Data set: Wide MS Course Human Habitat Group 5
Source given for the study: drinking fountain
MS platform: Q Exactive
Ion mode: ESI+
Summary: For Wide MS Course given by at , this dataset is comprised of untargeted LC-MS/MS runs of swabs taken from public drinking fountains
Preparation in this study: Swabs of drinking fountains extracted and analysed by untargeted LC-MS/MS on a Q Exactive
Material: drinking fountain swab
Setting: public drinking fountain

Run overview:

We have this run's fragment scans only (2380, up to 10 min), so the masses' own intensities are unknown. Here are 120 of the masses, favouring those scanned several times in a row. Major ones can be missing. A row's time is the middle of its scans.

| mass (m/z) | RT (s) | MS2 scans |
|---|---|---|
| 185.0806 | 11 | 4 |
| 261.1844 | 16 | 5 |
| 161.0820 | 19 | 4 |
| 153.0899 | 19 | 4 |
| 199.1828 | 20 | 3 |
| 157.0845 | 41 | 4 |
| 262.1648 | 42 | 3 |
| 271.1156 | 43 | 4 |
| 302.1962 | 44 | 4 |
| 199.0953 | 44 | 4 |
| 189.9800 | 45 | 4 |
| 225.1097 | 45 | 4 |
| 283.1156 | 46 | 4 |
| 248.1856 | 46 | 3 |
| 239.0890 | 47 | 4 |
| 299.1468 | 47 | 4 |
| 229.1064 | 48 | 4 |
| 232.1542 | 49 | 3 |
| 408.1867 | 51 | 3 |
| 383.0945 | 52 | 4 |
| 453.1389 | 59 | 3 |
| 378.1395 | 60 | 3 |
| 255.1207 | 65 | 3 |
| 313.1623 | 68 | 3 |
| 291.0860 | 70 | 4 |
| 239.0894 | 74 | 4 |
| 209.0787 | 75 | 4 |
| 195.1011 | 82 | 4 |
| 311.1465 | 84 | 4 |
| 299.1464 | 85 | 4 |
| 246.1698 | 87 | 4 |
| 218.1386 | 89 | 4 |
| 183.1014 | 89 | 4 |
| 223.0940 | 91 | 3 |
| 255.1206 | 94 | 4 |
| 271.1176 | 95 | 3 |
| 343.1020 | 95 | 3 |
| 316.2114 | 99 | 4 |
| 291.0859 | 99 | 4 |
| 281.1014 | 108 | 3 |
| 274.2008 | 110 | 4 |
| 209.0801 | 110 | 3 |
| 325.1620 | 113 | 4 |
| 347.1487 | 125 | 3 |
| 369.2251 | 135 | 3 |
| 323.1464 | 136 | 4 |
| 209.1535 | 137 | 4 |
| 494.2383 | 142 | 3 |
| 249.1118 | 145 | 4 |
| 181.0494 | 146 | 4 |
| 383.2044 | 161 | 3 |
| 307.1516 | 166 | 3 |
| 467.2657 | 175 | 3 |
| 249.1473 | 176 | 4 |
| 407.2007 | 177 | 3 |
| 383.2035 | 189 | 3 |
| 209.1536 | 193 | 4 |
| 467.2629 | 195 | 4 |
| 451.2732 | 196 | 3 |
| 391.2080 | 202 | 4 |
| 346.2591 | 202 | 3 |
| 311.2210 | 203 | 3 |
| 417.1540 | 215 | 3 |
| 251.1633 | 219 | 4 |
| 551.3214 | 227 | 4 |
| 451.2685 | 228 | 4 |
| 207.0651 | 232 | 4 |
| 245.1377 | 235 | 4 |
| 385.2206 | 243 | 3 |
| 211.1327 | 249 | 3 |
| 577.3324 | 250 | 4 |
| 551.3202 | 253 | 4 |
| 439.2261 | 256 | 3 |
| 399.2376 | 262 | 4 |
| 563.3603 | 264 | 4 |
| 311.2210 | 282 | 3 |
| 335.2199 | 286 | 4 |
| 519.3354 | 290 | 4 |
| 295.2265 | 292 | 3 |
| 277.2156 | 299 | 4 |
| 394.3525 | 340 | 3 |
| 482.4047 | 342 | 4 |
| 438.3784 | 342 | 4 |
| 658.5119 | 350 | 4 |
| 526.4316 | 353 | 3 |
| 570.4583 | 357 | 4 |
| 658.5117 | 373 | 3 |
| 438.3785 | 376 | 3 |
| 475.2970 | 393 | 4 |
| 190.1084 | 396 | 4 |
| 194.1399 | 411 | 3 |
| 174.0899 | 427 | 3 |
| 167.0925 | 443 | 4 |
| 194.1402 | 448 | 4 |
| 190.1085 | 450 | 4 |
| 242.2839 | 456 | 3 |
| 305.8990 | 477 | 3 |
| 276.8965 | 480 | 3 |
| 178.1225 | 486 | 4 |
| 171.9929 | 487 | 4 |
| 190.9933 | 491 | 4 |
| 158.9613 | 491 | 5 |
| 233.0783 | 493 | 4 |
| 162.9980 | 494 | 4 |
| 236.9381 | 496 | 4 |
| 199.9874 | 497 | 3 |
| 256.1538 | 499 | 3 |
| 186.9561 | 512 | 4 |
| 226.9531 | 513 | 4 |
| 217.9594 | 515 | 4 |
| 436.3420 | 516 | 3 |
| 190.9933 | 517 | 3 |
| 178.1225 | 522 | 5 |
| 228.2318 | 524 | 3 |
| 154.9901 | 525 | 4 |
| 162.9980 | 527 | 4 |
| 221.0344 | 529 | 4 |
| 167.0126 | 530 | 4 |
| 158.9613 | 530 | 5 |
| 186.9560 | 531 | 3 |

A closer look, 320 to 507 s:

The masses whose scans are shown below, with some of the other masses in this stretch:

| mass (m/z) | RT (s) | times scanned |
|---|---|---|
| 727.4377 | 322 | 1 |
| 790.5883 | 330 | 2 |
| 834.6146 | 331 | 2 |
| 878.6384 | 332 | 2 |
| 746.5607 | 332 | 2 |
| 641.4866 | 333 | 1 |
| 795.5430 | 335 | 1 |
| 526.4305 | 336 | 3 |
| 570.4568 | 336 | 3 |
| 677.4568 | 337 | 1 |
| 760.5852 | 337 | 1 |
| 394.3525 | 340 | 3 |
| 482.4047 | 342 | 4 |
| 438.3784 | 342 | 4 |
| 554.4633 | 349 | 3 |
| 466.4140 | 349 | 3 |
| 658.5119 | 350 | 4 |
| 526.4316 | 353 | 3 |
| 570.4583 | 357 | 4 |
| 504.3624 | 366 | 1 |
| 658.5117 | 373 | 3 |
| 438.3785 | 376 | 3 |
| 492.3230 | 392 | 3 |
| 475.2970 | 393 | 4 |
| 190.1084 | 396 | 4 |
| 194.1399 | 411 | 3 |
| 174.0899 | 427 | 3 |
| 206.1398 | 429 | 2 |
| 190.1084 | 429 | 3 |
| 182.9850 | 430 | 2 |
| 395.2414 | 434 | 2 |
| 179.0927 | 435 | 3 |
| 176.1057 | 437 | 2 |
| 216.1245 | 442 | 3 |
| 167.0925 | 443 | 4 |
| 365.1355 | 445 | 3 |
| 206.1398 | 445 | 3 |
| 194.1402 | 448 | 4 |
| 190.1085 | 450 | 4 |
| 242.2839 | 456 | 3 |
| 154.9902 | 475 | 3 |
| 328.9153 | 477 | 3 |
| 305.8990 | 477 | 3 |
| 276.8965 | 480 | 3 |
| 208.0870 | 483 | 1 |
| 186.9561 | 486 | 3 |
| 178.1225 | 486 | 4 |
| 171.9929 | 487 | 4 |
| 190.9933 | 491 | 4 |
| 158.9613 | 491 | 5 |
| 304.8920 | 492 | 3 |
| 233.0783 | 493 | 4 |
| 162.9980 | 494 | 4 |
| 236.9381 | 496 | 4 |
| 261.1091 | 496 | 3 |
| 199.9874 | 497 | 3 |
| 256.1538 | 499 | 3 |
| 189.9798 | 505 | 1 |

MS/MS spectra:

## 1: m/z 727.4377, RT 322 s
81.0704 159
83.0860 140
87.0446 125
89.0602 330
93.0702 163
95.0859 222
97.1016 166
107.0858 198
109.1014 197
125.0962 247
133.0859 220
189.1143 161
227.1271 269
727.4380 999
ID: Small ions: 109.1014 C8H13+, 107.0858 C8H11+, 97.1016 C7H13+, 95.0859 C7H11+, 93.0702 C7H9+, 89.0602 C4H9O2+, 87.0446 C4H7O2+, 83.0860 C6H11+, 81.0704 C6H9+. Candidate ion formulas, none certain: C37H63N2O12+ 0.21.

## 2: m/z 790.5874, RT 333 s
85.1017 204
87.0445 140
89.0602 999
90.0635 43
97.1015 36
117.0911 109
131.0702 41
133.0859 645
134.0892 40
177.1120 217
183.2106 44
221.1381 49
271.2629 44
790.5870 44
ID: C39H84NO14+; most likely C39H80O14 as [M+NH4]+. No structure assigned. Confidence 0.84.
Annotated peaks: 85.1017 C6H13+; 87.0445 C4H7O2+; 89.0602 C4H9O2+; 117.0911 C6H13O2+; 131.0702 C6H11O3+; 177.1120 C8H17O4+; 183.2106 C13H27+; 221.1381 C10H21O5+; 271.2629 C17H35O2+; 790.5870 C39H84NO14+ (precursor)
Possible structures for C39H80O14 [M+NH4]+ (probability): CCCCCCCCCCCCCOCCOCCOCCOCCOCCOCCOCCOCCOCCOCCOCCOCCOCCO, p=0.45; CC(C)CCCCCCCCCCOCCOCCOCCOCCOCCOCCOCCOCCOCCOCCOCCOCCOCCO, p=0.05; not listed, p=0.50

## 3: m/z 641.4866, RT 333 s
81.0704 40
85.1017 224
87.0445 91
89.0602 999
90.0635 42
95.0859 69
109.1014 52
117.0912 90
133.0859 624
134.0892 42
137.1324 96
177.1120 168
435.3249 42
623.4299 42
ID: Small ions: 137.1324 C10H17+, 117.0912 C6H13O2+, 109.1014 C8H13+, 95.0859 C7H11+, 89.0602 C4H9O2+, 87.0445 C4H7O2+, 85.1017 C6H13+.

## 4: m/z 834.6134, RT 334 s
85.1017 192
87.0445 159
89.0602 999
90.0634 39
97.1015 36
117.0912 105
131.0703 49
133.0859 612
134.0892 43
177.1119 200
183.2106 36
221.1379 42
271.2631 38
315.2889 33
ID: [M+NH4]+ of C41H84O15; a weak lead is CCCCCCCCCCCCCOCCOCCOCCOCCOCCOCCOCCOCCOCCOCCOCCOCCOCCOCCO or something close to it. Confidence 0.51. Class: Organooxygen compounds.
Annotated peaks: 85.1017 C6H13+; 87.0445 C4H7O2+; 89.0602 C4H9O2+; 117.0912 C6H13O2+; 131.0703 C6H11O3+; 177.1119 C8H17O4+; 221.1379 C10H21O5+
Possible structures for C41H84O15 [M+NH4]+ (probability): CCCCCCCCCCCCCOCCOCCOCCOCCOCCOCCOCCOCCOCCOCCOCCOCCOCCOCCO, p=0.37; CC(C)CCCCCCCCCCOCCOCCOCCOCCOCCOCCOCCOCCOCCOCCOCCOCCOCCOCCO, p=0.05; not listed, p=0.58

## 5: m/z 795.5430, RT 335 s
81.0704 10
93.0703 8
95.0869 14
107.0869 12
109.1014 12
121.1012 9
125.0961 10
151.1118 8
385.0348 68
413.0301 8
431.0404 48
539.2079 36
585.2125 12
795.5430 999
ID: Appears at about the same time as scan 2, and the two masses fit one molecule, C39H80O14, as [M+NH4]+ there and [M+Na]+ here. So this ion is probably C39H80NaO14+.

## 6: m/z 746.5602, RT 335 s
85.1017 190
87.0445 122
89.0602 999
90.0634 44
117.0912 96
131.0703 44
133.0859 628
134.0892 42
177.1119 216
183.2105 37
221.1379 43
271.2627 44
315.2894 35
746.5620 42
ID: [M+NH4]+ of C37H76O13; a weak lead is CCCCCCCCCCCCCOCCOCCOCCOCCOCCOCCOCCOCCOCCOCCOCCOCCO or something close to it. Confidence 0.51.
Annotated peaks: 85.1017 C6H13+; 87.0445 C4H7O2+; 89.0602 C4H9O2+; 117.0912 C6H13O2+; 131.0703 C6H11O3+; 177.1119 C8H17O4+; 221.1379 C10H21O5+; 271.2627 C17H35O2+; 746.5620 C37H80NO13+ (precursor)
Possible structures for C37H76O13 [M+NH4]+ (probability): CCCCCCCCCCCCCOCCOCCOCCOCCOCCOCCOCCOCCOCCOCCOCCOCCO, p=0.37; CC(C)CCCCCCCCCCOCCOCCOCCOCCOCCOCCOCCOCCOCCOCCOCCOCCO, p=0.04; not listed, p=0.59

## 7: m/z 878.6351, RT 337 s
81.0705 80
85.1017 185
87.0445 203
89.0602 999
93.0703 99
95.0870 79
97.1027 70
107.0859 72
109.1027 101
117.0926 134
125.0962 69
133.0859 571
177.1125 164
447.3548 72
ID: Tentative composition C43H92NO16+. Confidence 0.71.
Annotated peaks: 81.0705 C6H9+; 85.1017 C6H13+; 87.0445 C4H7O2+; 89.0602 C4H9O2+; 93.0703 C7H9+; 107.0859 C8H11+; 177.1125 C8H17O4+
Possible structures for C43H88O16 [M+NH4]+ (probability): CCCCCCCCCCCCCOCCOCCOCCOCCOCCOCCOCCOCCOCCOCCOCCOCCOCCOCCOCCO, p=0.36; CC(C)CCCCCCCCCCOCCOCCOCCOCCOCCOCCOCCOCCOCCOCCOCCOCCOCCOCCOCCO, p=0.07; not listed, p=0.57

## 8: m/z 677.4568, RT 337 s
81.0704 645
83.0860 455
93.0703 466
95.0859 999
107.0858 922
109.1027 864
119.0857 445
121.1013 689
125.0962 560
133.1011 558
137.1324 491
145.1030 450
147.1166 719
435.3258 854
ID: Small ions: 147.1166 C11H15+, 137.1324 C10H17+, 119.0857 C9H11+, 107.0858 C8H11+, 95.0859 C7H11+, 93.0703 C7H9+, 83.0860 C6H11+, 81.0704 C6H9+.

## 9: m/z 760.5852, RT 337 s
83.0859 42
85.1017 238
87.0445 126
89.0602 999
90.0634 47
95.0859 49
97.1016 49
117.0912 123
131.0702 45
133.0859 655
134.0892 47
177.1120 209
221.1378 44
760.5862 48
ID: Tentative composition C42H83NO8P+. A better scan would help confirm this. Confidence 0.68.
Annotated peaks: 83.0859 C6H11+; 85.1017 C6H13+; 87.0445 C4H7O2+; 95.0859 C7H11+; 97.1016 C7H13+; 117.0912 C6H13O2+; 131.0702 C6H11O3+; 760.5862 C42H83NO8P+ (precursor)
Possible structures for C42H79O8P [M+NH4]+ (probability): CCCCCCCCC=CCCCCCCCC(=O)OCC(COP(=O)(O)OCCC)OC(=O)CCCCCCCC=CCCCCCCCC, p=0.09; CCCCCCCCCC=CCCCCCCCC(=O)OCC(COP(=O)(O)OC)OC(=O)CCCCCCCC=CCCCCCCCCC, p=0.03; not listed, p=0.88

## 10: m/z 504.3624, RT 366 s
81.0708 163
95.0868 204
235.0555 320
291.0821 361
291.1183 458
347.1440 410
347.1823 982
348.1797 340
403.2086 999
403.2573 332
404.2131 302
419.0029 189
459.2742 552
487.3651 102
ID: No annotation.

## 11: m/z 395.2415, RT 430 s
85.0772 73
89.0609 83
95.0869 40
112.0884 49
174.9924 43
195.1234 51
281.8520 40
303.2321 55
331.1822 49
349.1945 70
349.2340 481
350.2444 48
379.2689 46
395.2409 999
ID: Tentative composition C20H36NaO6+. A better scan would help confirm this. Confidence 0.65.
Annotated peaks: 195.1234 C8H19O5+; 303.2321 C20H31O2+; 349.2340 C19H34NaO4+ loss of CH2O2; 395.2409 C20H36NaO6+ (precursor)

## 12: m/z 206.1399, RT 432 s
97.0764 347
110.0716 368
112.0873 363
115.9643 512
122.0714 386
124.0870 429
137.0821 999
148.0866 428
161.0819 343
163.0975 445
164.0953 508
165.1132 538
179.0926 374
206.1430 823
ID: Neutral losses: C2H7N to 161.0819. Small ions: 148.0866 C8H10N3+, 137.0821 C6H9N4+, 124.0870 C6H10N3+, 122.0714 C6H8N3+, 97.0764 C5H9N2+.

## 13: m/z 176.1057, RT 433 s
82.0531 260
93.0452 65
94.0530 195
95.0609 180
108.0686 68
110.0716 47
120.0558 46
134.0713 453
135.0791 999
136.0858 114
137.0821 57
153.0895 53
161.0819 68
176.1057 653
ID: Small ions: 137.0821 C6H9N4+, 134.0713 C7H8N3+.

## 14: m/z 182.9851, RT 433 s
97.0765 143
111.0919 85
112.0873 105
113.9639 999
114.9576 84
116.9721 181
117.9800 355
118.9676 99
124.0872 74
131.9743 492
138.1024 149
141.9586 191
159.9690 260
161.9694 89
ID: Reads as inorganic or metal-containing ion. Confidence 0.80.

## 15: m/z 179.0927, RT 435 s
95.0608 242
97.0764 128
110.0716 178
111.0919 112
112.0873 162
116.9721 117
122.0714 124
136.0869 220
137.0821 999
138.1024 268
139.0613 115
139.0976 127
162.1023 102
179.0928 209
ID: C8H11N4O+; most likely C8H10N4O as [M+H]+. No structure assigned. Confidence 0.83.
Annotated peaks: 95.0608 C5H7N2+ loss of C3H4N2O; 97.0764 C5H9N2+ loss of C3H2N2O; 110.0716 C5H8N3+ loss of C3H3NO; 111.0919 C6H11N2+ loss of C2N2O; 112.0873 C5H10N3+ loss of C3HNO; 122.0714 C6H8N3+ loss of C2H3NO; 136.0869 C7H10N3+ loss of HNCO; 137.0821 C6H9N4+ loss of C2H2O; 139.0613 C5H7N4O+ loss of C3H4; 179.0928 C8H11N4O+ (precursor)

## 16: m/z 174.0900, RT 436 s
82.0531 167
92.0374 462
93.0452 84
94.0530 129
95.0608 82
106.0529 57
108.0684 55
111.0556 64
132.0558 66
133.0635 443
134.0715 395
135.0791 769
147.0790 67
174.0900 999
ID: Small ions: 132.0558 C7H6N3+, 95.0608 C5H7N2+.

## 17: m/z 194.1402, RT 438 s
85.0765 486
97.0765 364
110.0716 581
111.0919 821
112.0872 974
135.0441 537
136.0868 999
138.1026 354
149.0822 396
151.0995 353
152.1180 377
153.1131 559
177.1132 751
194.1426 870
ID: Neutral losses: NH3 to 177.1132, C2H7N to 149.0822. Candidate ion formulas, none certain: C9H16N5+ 0.84. Top candidate: [M+H]+ of C9H15N5. Assuming C9H16N5+: assigned ions: 153.1131 C7H13N4+, 152.1180 C8H14N3+, 149.0822 C7H9N4+, 138.1026 C7H12N3+, 136.0868 C7H10N3+, 112.0872 C5H10N3+, 111.0919 C6H11N2+, 110.0716 C5H8N3+, 97.0765 C5H9N2+, 85.0765 C4H9N2+.

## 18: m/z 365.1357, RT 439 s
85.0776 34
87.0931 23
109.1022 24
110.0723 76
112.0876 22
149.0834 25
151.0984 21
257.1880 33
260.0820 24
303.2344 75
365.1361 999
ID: Tentative composition C20H22NaO5+. Another ion of the same compound would help confirm this.

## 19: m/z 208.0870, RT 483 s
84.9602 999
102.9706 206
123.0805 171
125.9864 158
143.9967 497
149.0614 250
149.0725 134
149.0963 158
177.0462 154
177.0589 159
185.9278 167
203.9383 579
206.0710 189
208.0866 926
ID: Neutral losses: CH5N to 177.0462.

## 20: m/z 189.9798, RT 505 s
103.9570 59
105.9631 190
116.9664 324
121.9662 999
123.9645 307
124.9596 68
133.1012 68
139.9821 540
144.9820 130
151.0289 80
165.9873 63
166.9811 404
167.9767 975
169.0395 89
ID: Reads as inorganic or metal-containing ion. Confidence 0.80.

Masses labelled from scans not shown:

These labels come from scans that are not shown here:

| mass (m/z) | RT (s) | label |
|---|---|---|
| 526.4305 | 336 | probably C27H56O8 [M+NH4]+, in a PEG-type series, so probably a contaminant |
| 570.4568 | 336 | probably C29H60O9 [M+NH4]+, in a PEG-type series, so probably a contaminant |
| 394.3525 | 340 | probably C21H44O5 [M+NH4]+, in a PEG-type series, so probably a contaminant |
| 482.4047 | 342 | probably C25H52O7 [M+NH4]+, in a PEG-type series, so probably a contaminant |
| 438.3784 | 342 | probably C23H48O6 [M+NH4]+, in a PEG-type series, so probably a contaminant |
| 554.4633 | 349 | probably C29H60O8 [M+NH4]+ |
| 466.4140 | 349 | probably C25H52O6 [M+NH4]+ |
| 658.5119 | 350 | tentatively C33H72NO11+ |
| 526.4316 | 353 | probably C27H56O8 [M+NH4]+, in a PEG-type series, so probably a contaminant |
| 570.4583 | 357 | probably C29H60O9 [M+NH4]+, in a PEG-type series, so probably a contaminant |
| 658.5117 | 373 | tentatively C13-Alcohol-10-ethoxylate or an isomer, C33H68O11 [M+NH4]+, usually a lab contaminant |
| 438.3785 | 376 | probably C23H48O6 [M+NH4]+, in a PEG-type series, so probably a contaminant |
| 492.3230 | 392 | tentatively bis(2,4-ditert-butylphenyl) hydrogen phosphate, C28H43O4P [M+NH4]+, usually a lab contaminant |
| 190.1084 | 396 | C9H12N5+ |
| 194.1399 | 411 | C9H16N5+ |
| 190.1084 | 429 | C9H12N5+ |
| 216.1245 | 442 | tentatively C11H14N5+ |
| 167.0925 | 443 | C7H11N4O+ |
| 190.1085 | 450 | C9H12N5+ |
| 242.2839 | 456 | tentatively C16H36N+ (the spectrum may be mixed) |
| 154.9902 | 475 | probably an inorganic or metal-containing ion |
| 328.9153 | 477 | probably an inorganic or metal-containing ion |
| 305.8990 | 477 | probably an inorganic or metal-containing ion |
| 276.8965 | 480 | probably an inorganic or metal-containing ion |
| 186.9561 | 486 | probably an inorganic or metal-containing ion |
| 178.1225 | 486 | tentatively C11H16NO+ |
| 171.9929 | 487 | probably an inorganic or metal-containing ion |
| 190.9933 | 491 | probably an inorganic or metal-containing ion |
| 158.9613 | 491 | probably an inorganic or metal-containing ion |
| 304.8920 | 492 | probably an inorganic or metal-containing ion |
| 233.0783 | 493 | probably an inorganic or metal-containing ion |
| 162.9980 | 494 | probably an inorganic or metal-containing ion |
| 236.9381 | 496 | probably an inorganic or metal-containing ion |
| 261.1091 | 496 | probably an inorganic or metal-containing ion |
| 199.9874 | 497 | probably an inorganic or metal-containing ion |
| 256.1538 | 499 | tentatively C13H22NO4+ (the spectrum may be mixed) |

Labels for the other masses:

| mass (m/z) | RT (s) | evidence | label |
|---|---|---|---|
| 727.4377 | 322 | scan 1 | unknown |
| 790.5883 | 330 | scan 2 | probably C39H80O14 [M+NH4]+ |
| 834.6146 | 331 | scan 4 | tentatively CCCCCCCCCCCCCOCCOCCOCCOCCOCCOCCOCCOCCOCCOCCOCCOCCOCCOCCO or an isomer, C41H84O15 [M+NH4]+, usually a lab contaminant |
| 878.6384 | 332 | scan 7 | tentatively C43H92NO16+ |
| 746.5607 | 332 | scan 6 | tentatively CCCCCCCCCCCCCOCCOCCOCCOCCOCCOCCOCCOCCOCCOCCOCCOCCO or an isomer, C37H76O13 [M+NH4]+, usually a lab contaminant |
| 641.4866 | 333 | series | probably an ethoxylated polymer, in a series with steps of C2H4O |
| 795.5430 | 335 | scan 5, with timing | probably [M+Na]+ of the molecule that gives 790.5883 (C39H80O14) |
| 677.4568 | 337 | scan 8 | unknown |
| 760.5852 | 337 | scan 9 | tentatively C42H83NO8P+ |
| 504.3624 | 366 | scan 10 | unknown |
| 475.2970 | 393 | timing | probably [M+H]+ of the molecule that gives 492.3230 (C28H43O4P), usually a lab contaminant |
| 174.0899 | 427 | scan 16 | unknown |
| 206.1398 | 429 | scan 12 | unknown |
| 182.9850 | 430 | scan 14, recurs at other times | probably an inorganic or metal-containing ion (perhaps background, or a peak's tail) |
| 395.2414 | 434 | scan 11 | tentatively C20H36NaO6+ |
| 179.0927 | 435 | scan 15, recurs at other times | probably C8H10N4O [M+H]+ (perhaps background, or a peak's tail) |
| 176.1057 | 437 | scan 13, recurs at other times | unknown (perhaps background, or a peak's tail) |
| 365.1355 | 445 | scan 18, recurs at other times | tentatively C20H22NaO5+ (perhaps background, or a peak's tail) |
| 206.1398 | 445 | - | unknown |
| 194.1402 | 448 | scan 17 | unknown |
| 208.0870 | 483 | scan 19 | unknown |
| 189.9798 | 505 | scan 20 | probably an inorganic or metal-containing ion |

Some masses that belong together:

- At 330 s, 2 masses probably come from one molecule, C39H80O14: 790.5883 [M+NH4]+ and 795.5430 [M+Na]+.
- At 392 s, 2 masses probably come from one molecule, tentatively bis(2,4-ditert-butylphenyl) hydrogen phosphate (C28H43O4P), usually a lab contaminant: 492.3230 [M+NH4]+ and 475.2970 [M+H]+.